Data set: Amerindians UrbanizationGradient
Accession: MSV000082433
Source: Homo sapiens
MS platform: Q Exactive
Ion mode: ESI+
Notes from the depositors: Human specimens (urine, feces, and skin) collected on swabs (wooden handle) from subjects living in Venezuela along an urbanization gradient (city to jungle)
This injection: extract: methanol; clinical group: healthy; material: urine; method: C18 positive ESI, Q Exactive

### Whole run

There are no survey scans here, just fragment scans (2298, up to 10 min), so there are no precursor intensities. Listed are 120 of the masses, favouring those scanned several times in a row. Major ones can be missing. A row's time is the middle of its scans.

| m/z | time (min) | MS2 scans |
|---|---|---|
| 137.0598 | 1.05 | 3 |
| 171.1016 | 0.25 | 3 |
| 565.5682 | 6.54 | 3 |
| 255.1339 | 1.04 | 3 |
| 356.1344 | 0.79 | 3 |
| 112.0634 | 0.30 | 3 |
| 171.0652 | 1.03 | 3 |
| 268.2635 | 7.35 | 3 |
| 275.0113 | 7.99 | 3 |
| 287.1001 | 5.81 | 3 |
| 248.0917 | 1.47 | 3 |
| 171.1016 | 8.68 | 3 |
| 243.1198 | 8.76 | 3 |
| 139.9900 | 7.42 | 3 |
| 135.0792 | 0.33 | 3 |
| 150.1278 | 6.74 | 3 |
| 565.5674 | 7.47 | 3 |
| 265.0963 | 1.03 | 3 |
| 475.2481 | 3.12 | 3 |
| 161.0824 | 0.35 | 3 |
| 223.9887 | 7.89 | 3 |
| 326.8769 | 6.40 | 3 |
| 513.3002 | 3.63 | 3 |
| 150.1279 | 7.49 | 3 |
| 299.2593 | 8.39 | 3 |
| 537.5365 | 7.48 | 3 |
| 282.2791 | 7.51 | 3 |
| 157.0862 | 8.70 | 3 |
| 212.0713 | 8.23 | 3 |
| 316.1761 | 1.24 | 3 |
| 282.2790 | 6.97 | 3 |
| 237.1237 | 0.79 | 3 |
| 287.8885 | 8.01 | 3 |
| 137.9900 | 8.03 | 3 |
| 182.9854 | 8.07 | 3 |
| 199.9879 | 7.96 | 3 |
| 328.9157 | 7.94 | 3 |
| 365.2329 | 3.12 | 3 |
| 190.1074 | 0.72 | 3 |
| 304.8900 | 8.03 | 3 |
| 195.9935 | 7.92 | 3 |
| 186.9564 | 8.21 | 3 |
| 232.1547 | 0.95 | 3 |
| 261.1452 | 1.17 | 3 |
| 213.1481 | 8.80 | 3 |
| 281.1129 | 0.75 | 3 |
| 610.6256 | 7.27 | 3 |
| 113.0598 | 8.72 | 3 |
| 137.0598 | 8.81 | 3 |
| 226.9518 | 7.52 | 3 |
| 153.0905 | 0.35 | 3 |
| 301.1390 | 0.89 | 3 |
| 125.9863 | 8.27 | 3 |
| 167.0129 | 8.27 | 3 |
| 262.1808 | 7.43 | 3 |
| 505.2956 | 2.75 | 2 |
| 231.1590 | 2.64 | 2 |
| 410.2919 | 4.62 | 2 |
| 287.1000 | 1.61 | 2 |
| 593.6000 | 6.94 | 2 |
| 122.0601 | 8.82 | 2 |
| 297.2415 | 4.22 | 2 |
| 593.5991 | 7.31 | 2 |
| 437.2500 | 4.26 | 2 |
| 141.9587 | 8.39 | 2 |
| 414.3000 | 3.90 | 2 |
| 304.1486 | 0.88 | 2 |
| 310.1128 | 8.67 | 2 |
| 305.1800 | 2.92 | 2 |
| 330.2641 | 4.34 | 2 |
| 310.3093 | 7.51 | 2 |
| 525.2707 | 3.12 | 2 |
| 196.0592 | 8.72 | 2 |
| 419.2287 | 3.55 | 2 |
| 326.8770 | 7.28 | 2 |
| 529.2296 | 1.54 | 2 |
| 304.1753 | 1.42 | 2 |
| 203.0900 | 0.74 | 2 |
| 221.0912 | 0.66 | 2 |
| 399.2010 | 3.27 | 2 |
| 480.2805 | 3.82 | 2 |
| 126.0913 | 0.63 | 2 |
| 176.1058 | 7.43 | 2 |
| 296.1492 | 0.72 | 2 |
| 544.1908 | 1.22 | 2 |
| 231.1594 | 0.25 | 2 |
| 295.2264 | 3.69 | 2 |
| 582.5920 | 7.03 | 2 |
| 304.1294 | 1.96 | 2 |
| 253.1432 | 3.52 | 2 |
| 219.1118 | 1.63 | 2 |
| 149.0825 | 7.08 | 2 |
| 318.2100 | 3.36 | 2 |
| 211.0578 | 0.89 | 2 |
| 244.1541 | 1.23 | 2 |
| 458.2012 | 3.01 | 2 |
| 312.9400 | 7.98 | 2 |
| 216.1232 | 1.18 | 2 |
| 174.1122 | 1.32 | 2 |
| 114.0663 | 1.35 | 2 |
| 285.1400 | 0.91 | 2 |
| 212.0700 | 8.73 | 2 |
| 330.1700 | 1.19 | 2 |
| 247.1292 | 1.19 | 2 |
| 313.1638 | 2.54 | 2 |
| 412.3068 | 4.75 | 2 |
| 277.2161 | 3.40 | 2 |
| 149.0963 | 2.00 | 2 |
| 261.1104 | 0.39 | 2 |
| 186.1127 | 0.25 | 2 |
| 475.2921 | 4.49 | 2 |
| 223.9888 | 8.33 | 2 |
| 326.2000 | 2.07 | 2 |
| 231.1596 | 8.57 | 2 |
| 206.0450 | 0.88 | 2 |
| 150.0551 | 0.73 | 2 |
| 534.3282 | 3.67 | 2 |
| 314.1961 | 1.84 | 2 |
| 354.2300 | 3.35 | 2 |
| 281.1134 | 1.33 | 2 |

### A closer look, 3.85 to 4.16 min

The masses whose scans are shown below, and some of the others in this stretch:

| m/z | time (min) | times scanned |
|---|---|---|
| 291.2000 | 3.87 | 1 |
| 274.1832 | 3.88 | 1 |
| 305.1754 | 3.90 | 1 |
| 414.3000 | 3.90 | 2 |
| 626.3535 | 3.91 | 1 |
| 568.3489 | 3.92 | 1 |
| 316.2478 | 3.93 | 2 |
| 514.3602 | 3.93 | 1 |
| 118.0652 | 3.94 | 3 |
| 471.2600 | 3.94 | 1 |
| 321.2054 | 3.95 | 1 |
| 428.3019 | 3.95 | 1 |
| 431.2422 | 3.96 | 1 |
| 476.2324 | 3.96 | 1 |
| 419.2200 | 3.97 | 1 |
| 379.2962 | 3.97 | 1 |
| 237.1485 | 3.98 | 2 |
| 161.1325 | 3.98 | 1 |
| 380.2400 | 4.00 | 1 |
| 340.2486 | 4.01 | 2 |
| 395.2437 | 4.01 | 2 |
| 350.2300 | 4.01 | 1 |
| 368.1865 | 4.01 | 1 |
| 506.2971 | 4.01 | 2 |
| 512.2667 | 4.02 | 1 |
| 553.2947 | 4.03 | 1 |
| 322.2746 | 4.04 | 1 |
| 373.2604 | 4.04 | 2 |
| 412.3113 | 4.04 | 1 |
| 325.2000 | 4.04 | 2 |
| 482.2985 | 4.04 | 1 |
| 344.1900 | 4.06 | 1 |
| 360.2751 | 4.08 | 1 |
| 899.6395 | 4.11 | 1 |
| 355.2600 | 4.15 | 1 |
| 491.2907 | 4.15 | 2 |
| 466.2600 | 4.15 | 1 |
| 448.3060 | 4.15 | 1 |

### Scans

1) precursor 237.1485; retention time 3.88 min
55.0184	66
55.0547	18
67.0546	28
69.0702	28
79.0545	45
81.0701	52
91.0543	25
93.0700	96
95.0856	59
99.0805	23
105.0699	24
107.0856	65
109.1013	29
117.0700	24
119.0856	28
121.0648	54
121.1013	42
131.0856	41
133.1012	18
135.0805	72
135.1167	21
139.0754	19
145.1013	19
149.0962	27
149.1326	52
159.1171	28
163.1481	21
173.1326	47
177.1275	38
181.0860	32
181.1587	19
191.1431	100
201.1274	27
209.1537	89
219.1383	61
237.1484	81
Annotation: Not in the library, but it fragments like Rupestonic acid (C=C(C(=O)O)C1CCC(C)C2CC(=O)C(C)=C2C1) offset by -12.0000 = -C. Likely C14H20O3, observed as [M+H]+. Treat the relationship as a lead only.
Peaks:
237.1484 = precursor
219.1383 = C14H19O2+ (loss of H2O)
201.1274 = C14H17O+ (loss of 2 H2O)
191.1431 = C13H19O+ (loss of CH2O2)
177.1275 = C12H17O+ (loss of C2H4O2)
173.1326 = C13H17+ (loss of CH2O2 + H2O)
163.1481 = C12H19+ (loss of C2H2O3)
159.1171 = C12H15+ (loss of C2H6O3)
149.1326 = C11H17+ (loss of C3H4O3)
149.0962 = C10H13O+ (loss of C4H8O2)
145.1013 = C11H13+ (loss of C3H8O3)
135.1167 = C10H15+ (loss of C4H6O3)
135.0805 = C9H11O+ (loss of C5H10O2)
133.1012 = C10H13+ (loss of C4H8O3)
131.0856 = C10H11+ (loss of C4H10O3)
121.1013 = C9H13+ (loss of C5H8O3)
121.0648 = C8H9O+ (loss of C6H12O2)
119.0856 = C9H11+ (loss of C5H10O3)
117.0700 = C9H9+ (loss of C5H12O3)
107.0856 = C8H11+ (loss of C6H10O3)
105.0699 = C8H9+ (loss of C6H12O3)
99.0805 = C6H11O+ (loss of C8H10O2)
95.0856 = C7H11+ (loss of C7H10O3)
93.0700 = C7H9+ (loss of C7H12O3)
91.0543 = C7H7+ (loss of C7H14O3)
81.0701 = C6H9+ (loss of C8H12O3)
79.0545 = C6H7+ (loss of C8H14O3)
69.0702 = C5H9+ (loss of C9H12O3)
67.0546 = C5H7+ (loss of C9H14O3)
55.0547 = C4H7+ (loss of C10H14O3)

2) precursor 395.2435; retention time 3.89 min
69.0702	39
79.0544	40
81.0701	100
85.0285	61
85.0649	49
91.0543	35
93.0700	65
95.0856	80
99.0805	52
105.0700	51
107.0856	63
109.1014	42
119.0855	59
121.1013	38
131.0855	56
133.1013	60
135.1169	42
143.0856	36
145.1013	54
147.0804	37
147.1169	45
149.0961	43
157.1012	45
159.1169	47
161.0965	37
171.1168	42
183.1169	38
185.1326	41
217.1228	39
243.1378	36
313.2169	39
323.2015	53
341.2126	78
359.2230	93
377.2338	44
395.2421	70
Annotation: Level 3: related to the [M+H-H2O]+ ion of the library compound, CC1CCC2(CO)C(C(=O)O)=CCCC2C1(C)CCC(CO)CCO, with +C2H2O2 (+58.0055 Da). Ion formula C22H35O6+. The link is tentative.
Peaks:
395.2421 = precursor
359.2230 = C22H31O4+ (loss of 2 H2O)
341.2126 = C22H29O3+ (loss of 3 H2O)
323.2015 = C22H27O2+
313.2169 = C21H29O2+
217.1228 = C14H17O2+ (loss of C8H18O4)
185.1326 = C14H17+
171.1168 = C13H15+
161.0965 = C11H13O+
159.1169 = C12H15+
157.1012 = C12H13+
147.1169 = C11H15+
145.1013 = C11H13+
143.0856 = C11H11+
135.1169 = C10H15+
133.1013 = C10H13+
131.0855 = C10H11+
121.1013 = C9H13+
119.0855 = C9H11+
109.1014 = C8H13+
107.0856 = C8H11+
105.0700 = C8H9+
95.0856 = C7H11+
93.0700 = C7H9+
91.0543 = C7H7+
85.0649 = C5H9O+
81.0701 = C6H9+
79.0544 = C6H7+
69.0702 = C5H9+

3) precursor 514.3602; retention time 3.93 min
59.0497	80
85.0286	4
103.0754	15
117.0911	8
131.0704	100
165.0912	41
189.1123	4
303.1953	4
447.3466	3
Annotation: Likely formula C24H48O10 ([M+NH4]+, ion C24H52NO10+). (p = 0.97).
Peaks:
189.1123 = C9H17O4+
165.0912 = C10H13O2+
131.0704 = C6H11O3+
117.0911 = C6H13O2+
103.0754 = C5H11O2+
59.0497 = C3H7O+
Ranked candidates for C24H48O10 [M+NH4]+:
0.12 CC(O)COC(C)COC(C)COC(C)COC(C)COC(C)COC(C)COC(C)C(=O)O (in silico)
0.07 CC(O)COC(C)COC(C)COC(C)C(=O)OC(C)COC(C)COC(C)COC(C)CO
0.04 CC(O)COC(C)COC(C)COC(C)COC(C)COC(C)COC(C)COCCC(=O)O
0.77 not listed

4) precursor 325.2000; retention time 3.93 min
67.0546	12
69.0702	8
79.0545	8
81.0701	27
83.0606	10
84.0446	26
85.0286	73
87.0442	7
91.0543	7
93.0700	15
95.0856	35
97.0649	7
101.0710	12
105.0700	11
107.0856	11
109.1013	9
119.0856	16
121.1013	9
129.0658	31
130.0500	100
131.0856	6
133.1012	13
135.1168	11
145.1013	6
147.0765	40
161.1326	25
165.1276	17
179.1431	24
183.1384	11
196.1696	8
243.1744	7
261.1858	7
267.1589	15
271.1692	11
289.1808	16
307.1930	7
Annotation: Composition C18H29O5+; not identified further. A better scan would help confirm this. (p = 0.95).
Peaks:
289.1808 = C18H25O3+ (loss of 2 H2O)
271.1692 = C18H23O2+ (loss of 3 H2O)
267.1589 = C15H23O4+ (loss of C3H6O)
261.1858 = C17H25O2+ (loss of CH2O2 + H2O)
243.1744 = C17H23O+
183.1384 = C11H19O2+ (loss of C7H10O3)
179.1431 = C12H19O+ (loss of C6H10O4)
165.1276 = C11H17O+ (loss of C7H12O4)
161.1326 = C12H17+ (loss of C6H12O5)
145.1013 = C11H13+ (loss of C7H16O5)
135.1168 = C10H15+ (loss of C8H14O5)
133.1012 = C10H13+ (loss of C8H16O5)
131.0856 = C10H11+ (loss of C8H18O5)
121.1013 = C9H13+
119.0856 = C9H11+
109.1013 = C8H13+
107.0856 = C8H11+
105.0700 = C8H9+
97.0649 = C6H9O+
95.0856 = C7H11+
93.0700 = C7H9+
91.0543 = C7H7+
87.0442 = C4H7O2+
85.0286 = C4H5O2+
81.0701 = C6H9+
79.0545 = C6H7+
69.0702 = C5H9+
67.0546 = C5H7+

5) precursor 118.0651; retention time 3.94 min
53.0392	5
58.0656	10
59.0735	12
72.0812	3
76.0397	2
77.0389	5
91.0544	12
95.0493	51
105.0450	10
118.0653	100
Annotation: Composition C8H8N+; not identified further.

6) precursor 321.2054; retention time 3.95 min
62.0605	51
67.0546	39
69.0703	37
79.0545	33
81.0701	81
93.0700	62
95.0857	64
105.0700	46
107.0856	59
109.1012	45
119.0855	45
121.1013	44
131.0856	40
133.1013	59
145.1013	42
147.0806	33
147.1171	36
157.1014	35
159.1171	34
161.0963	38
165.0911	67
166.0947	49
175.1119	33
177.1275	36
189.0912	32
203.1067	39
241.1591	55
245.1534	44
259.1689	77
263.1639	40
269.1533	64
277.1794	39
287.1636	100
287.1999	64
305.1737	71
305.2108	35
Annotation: Likely formula C19H28O4 ([M+H]+, ion C19H29O4+). (p = 0.82).
Peaks:
305.1737 = C18H25O4+ (loss of CH4)
287.1636 = C18H23O3+
277.1794 = C17H25O3+ (loss of C2H4O)
269.1533 = C18H21O2+
263.1639 = C16H23O3+ (loss of C3H6O)
259.1689 = C17H23O2+ (loss of C2H6O2)
245.1534 = C16H21O2+ (loss of C3H8O2)
241.1591 = C17H21O+
203.1067 = C13H15O2+ (loss of C6H14O2)
189.0912 = C12H13O2+ (loss of C7H16O2)
177.1275 = C12H17O+ (loss of C7H12O3)
175.1119 = C12H15O+ (loss of C7H14O3)
165.0911 = C10H13O2+ (loss of C9H16O2)
161.0963 = C11H13O+ (loss of C8H16O3)
159.1171 = C12H15+ (loss of C7H14O4)
157.1014 = C12H13+ (loss of C7H16O4)
147.1171 = C11H15+ (loss of C8H14O4)
147.0806 = C10H11O+ (loss of C9H18O3)
145.1013 = C11H13+ (loss of C8H16O4)
133.1013 = C10H13+ (loss of C9H16O4)
131.0856 = C10H11+ (loss of C9H18O4)
121.1013 = C9H13+
119.0855 = C9H11+
109.1012 = C8H13+
107.0856 = C8H11+
105.0700 = C8H9+
95.0857 = C7H11+
93.0700 = C7H9+
81.0701 = C6H9+
79.0545 = C6H7+
69.0703 = C5H9+
67.0546 = C5H7+
Ranked candidates for C19H28O4 [M+H]+:
0.39 3-HYDROXY-4-(SUCCIN-2-YL)-CARYOLANE delta-LACTONE, CC12CCC3C(CC3(C)C)C3(C1)OC(=O)CC(C(=O)O)C3CC2
0.05 CC1(CO)C(O)CCC2(C)C(C=CC3=CCOC3=O)CCCC12
0.03 CC1(C(=O)O)CCCC2(C)C3CCC4(O)CC3(CCC12)CC4=O
0.53 not listed

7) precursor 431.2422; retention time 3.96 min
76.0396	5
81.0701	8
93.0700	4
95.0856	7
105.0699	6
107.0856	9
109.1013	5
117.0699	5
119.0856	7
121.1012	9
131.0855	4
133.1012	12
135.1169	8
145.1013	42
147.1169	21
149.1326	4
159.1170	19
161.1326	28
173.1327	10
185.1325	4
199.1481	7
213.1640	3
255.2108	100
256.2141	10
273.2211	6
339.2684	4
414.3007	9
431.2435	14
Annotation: [M+H-2H2O]+ of C25H38O8; probably Androsterone glucuronide, CC12CCC3C(CCC4CC(OC5OC(C(=O)O)C(O)C(O)C5O)CCC43C)C1CCC2=O or a near isomer. (p = 0.81). Class: Steroids and steroid derivatives.
Peaks:
431.2435 = precursor
273.2211 = C19H29O+ (loss of C6H6O5)
255.2108 = C19H27+ (loss of C6H8O6)
199.1481 = C15H19+
185.1325 = C14H17+
173.1327 = C13H17+
161.1326 = C12H17+
159.1170 = C12H15+
149.1326 = C11H17+
147.1169 = C11H15+
145.1013 = C11H13+
135.1169 = C10H15+
133.1012 = C10H13+
131.0855 = C10H11+
121.1012 = C9H13+
119.0856 = C9H11+
117.0699 = C9H9+
109.1013 = C8H13+
107.0856 = C8H11+
105.0699 = C8H9+
95.0856 = C7H11+
93.0700 = C7H9+
81.0701 = C6H9+

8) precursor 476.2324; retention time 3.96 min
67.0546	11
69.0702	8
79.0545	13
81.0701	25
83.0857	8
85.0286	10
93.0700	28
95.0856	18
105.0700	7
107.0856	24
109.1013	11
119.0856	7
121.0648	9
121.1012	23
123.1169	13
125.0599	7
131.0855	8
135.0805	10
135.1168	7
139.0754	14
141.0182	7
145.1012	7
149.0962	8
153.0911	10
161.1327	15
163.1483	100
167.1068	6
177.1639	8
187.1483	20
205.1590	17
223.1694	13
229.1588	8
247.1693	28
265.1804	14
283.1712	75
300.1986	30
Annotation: Neutral losses: C6H8O6 to 300.1986. Fragments with one fitting formula: 163.1483 C12H19+, 161.1327 C12H17+, 145.1012 C11H13+, 135.1168 C10H15+, 131.0855 C10H11+, 123.1169 C9H15+, 121.1012 C9H13+, 119.0856 C9H11+, 109.1013 C8H13+, 107.0856 C8H11+, 105.0700 C8H9+, 95.0856 C7H11+, 93.0700 C7H9+, 85.0286 C4H5O2+, 83.0857 C6H11+, 81.0701 C6H9+, 79.0545 C6H7+, 69.0702 C5H9+, 67.0546 C5H7+. Formula candidates: C22H40NO6P2+, score 0.24; C22H38NO8S+, score 0.14.

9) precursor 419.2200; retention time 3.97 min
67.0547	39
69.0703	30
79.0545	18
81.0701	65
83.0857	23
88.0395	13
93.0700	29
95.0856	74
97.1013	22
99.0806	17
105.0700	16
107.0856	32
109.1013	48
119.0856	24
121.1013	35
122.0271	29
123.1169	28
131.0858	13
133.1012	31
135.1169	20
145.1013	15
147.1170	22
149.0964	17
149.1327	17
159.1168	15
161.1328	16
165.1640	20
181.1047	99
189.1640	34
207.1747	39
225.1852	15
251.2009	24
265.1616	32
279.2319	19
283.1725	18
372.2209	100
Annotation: Fragments with one fitting formula: 165.1640 C12H21+, 161.1328 C12H17+, 159.1168 C12H15+, 149.1327 C11H17+, 149.0964 C10H13O+, 147.1170 C11H15+, 145.1013 C11H13+, 135.1169 C10H15+, 133.1012 C10H13+, 131.0858 C10H11+, 123.1169 C9H15+, 121.1013 C9H13+, 119.0856 C9H11+, 109.1013 C8H13+, 107.0856 C8H11+, 105.0700 C8H9+, 97.1013 C7H13+, 95.0856 C7H11+, 93.0700 C7H9+, 88.0395 C3H6NO2+, 83.0857 C6H11+, 81.0701 C6H9+, 79.0545 C6H7+, 69.0703 C5H9+, 67.0547 C5H7+. Formula candidates: C19H35N2O6S+, score 0.12.

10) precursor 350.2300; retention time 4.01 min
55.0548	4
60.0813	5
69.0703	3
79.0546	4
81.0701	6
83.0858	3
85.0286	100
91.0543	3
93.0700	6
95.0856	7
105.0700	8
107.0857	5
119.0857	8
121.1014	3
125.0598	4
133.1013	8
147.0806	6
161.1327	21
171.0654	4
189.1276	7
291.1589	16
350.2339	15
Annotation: Composition C20H32NO4+; not identified further. (p = 1.00).
Peaks:
350.2339 = precursor
291.1589 = C17H23O4+ (loss of C3H9N)
189.1276 = C13H17O+ (loss of C7H15NO3)
171.0654 = C8H11O4+ (loss of C12H21N)
161.1327 = C12H17+ (loss of C8H15NO4)
147.0806 = C10H11O+
133.1013 = C10H13+
119.0857 = C9H11+
107.0857 = C8H11+
105.0700 = C8H9+
95.0856 = C7H11+
93.0700 = C7H9+
85.0286 = C4H5O2+
81.0701 = C6H9+
60.0813 = C3H10N+

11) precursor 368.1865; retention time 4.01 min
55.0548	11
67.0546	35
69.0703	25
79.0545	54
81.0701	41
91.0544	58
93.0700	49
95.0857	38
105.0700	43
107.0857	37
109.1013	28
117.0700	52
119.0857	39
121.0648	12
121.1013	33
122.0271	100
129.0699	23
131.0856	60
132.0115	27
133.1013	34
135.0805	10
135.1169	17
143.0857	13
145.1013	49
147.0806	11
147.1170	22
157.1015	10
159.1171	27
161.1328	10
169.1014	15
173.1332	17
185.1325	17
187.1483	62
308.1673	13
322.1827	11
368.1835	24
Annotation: Likely formula C19H29NO4S ([M+H]+, ion C19H30NO4S+). (p = 0.81).
Peaks:
322.1827 = C18H28NO2S+ (loss of CH2O2)
308.1673 = C17H26NO2S+ (loss of C2H4O2)
187.1483 = C14H19+ (loss of C5H11NO4S)
185.1325 = C14H17+ (loss of C5H13NO4S)
173.1332 = C13H17+ (loss of C6H13NO4S)
169.1014 = C13H13+
161.1328 = C12H17+
159.1171 = C12H15+
157.1015 = C12H13+
147.1170 = C11H15+
147.0806 = C10H11O+
145.1013 = C11H13+
143.0857 = C11H11+
135.1169 = C10H15+
135.0805 = C9H11O+
133.1013 = C10H13+
132.0115 = C4H6NO2S+
131.0856 = C10H11+
129.0699 = C10H9+
122.0271 = C3H8NO2S+
121.1013 = C9H13+
121.0648 = C8H9O+
119.0857 = C9H11+
117.0700 = C9H9+
109.1013 = C8H13+
107.0857 = C8H11+
105.0700 = C8H9+
95.0857 = C7H11+
93.0700 = C7H9+
91.0544 = C7H7+
81.0701 = C6H9+
79.0545 = C6H7+
69.0703 = C5H9+
67.0546 = C5H7+
55.0548 = C4H7+

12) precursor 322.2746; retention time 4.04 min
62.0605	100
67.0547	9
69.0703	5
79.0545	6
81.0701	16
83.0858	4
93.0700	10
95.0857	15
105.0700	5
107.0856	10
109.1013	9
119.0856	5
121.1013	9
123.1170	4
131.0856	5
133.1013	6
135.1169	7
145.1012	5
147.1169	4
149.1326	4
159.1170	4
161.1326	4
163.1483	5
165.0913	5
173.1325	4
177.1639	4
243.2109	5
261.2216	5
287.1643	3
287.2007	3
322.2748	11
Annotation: Tentatively the lipid NAE 18:3 (C20H35NO2, [M+H]+). (p = 0.96).
Peaks:
322.2748 = precursor
261.2216 = C18H29O+ (loss of C2H7NO)
243.2109 = C18H27+
177.1639 = C13H21+ (loss of C7H15NO2)
165.0913 = C10H13O2+ (loss of C10H23N)
163.1483 = C12H19+ (loss of C8H17NO2)
159.1170 = C12H15+
149.1326 = C11H17+ (loss of C9H19NO2)
147.1169 = C11H15+ (loss of C9H21NO2)
145.1012 = C11H13+
135.1169 = C10H15+ (loss of C10H21NO2)
133.1013 = C10H13+ (loss of C10H23NO2)
131.0856 = C10H11+
121.1013 = C9H13+
119.0856 = C9H11+
109.1013 = C8H13+
107.0856 = C8H11+
105.0700 = C8H9+
95.0857 = C7H11+
93.0700 = C7H9+
81.0701 = C6H9+
79.0545 = C6H7+
69.0703 = C5H9+
67.0547 = C5H7+
62.0605 = C2H8NO+

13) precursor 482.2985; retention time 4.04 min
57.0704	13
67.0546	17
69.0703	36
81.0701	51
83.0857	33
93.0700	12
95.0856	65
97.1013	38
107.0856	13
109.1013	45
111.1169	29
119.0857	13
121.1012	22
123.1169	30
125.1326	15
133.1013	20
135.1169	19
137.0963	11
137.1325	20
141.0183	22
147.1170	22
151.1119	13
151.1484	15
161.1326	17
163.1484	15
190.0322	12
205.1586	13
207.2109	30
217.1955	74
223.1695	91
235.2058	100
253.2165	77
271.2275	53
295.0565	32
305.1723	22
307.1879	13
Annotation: Likely formula C22H40O10 ([M+NH4]+, ion C22H44NO10+). (p = 0.80). Class: Fatty Acyls.
Peaks:
271.2275 = C16H31O3+
253.2165 = C16H29O2+
235.2058 = C16H27O+
223.1695 = C14H23O2+
217.1955 = C16H25+
207.2109 = C15H27+
205.1586 = C14H21O+
163.1484 = C12H19+
161.1326 = C12H17+
151.1484 = C11H19+
151.1119 = C10H15O+
147.1170 = C11H15+
141.0183 = C6H5O4+
137.1325 = C10H17+
137.0963 = C9H13O+
135.1169 = C10H15+
133.1013 = C10H13+
125.1326 = C9H17+
123.1169 = C9H15+
121.1012 = C9H13+
119.0857 = C9H11+
111.1169 = C8H15+
109.1013 = C8H13+
107.0856 = C8H11+
97.1013 = C7H13+
95.0856 = C7H11+
93.0700 = C7H9+
83.0857 = C6H11+
81.0701 = C6H9+
69.0703 = C5H9+
67.0546 = C5H7+
57.0704 = C4H9+

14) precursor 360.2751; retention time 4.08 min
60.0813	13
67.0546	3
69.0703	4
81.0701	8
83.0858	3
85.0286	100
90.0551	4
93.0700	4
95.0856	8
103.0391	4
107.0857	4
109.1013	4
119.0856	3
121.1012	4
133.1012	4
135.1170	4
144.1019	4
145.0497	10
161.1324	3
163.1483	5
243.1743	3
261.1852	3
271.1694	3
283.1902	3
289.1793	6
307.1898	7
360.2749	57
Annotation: acylcarnitine; CAR 12:0;O; C19H37NO5; [M+H]+. The places of the oxygens and of any double bond are not determined.
Peaks:
360.2749 = precursor
163.1483 = C12H19+
145.0497 = C6H9O4+
121.1012 = C9H13+
107.0857 = C8H11+
95.0856 = C7H11+
93.0700 = C7H9+
90.0551 = C3H8NO2+
85.0286 = C4H5O2+
81.0701 = C6H9+
60.0813 = C3H10N+

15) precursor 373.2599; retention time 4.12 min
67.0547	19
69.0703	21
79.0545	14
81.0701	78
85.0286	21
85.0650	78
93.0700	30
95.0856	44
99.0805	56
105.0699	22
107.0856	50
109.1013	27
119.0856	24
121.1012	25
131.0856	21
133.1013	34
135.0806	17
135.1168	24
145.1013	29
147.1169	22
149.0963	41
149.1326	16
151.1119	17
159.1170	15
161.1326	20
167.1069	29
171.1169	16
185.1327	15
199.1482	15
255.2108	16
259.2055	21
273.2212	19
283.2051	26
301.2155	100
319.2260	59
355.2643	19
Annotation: Composition C20H37O6+; not identified further. (p = 0.93).
Peaks:
319.2260 = C20H31O3+ (loss of 3 H2O)
301.2155 = C20H29O2+
283.2051 = C20H27O+
273.2212 = C19H29O+
259.2055 = C18H27O+
255.2108 = C19H27+
199.1482 = C15H19+
185.1327 = C14H17+
171.1169 = C13H15+
167.1069 = C10H15O2+
161.1326 = C12H17+
159.1170 = C12H15+
151.1119 = C10H15O+
149.1326 = C11H17+
149.0963 = C10H13O+
147.1169 = C11H15+
145.1013 = C11H13+
135.1168 = C10H15+
135.0806 = C9H11O+
133.1013 = C10H13+
131.0856 = C10H11+
121.1012 = C9H13+
119.0856 = C9H11+
109.1013 = C8H13+
107.0856 = C8H11+
105.0699 = C8H9+
99.0805 = C6H11O+
95.0856 = C7H11+
93.0700 = C7H9+
85.0650 = C5H9O+
85.0286 = C4H5O2+
81.0701 = C6H9+
79.0545 = C6H7+
69.0703 = C5H9+
67.0547 = C5H7+

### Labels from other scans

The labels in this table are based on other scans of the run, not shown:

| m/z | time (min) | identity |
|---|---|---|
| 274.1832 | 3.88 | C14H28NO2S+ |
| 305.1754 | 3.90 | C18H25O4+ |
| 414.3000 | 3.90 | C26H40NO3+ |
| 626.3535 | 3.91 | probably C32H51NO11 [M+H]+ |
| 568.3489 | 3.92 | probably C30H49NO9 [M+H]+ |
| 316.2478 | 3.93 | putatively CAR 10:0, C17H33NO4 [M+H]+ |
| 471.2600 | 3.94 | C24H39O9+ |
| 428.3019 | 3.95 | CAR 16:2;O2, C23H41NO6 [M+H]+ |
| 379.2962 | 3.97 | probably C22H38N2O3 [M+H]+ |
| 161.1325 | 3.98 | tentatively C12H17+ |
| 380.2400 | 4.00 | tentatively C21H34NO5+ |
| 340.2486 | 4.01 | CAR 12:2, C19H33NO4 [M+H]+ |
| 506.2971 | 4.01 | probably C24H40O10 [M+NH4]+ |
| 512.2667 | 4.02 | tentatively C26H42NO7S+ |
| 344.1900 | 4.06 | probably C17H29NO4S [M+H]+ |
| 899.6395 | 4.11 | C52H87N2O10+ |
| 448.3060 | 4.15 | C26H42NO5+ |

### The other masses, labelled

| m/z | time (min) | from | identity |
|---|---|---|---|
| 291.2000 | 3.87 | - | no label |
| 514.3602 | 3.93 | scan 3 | probably C24H48O10 [M+NH4]+ |
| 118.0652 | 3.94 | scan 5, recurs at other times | probably C8H8N+ (perhaps background, or a peak's tail) |
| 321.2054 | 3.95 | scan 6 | probably C19H28O4 [M+H]+ |
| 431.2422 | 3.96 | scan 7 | likely Androsterone glucuronide or an isomer, C25H38O8 [M+H-2H2O]+ |
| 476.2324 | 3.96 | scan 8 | no label |
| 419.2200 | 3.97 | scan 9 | no label |
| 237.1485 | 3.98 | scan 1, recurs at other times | probably C14H20O3 [M+H]+ (perhaps background, or a peak's tail) |
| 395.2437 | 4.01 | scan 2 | C22H35O6+ |
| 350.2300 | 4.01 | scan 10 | C20H32NO4+ |
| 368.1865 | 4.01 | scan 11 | probably C19H29NO4S [M+H]+ |
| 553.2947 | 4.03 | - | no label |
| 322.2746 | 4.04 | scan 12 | tentatively NAE 18:3, C20H35NO2 [M+H]+ |
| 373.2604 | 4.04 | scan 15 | C20H37O6+ |
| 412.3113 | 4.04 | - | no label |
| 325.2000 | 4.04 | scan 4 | probably C18H29O5+ |
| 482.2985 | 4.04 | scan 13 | probably C22H40O10 [M+NH4]+ |
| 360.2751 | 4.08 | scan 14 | CAR 12:0;O, C19H37NO5 [M+H]+ |
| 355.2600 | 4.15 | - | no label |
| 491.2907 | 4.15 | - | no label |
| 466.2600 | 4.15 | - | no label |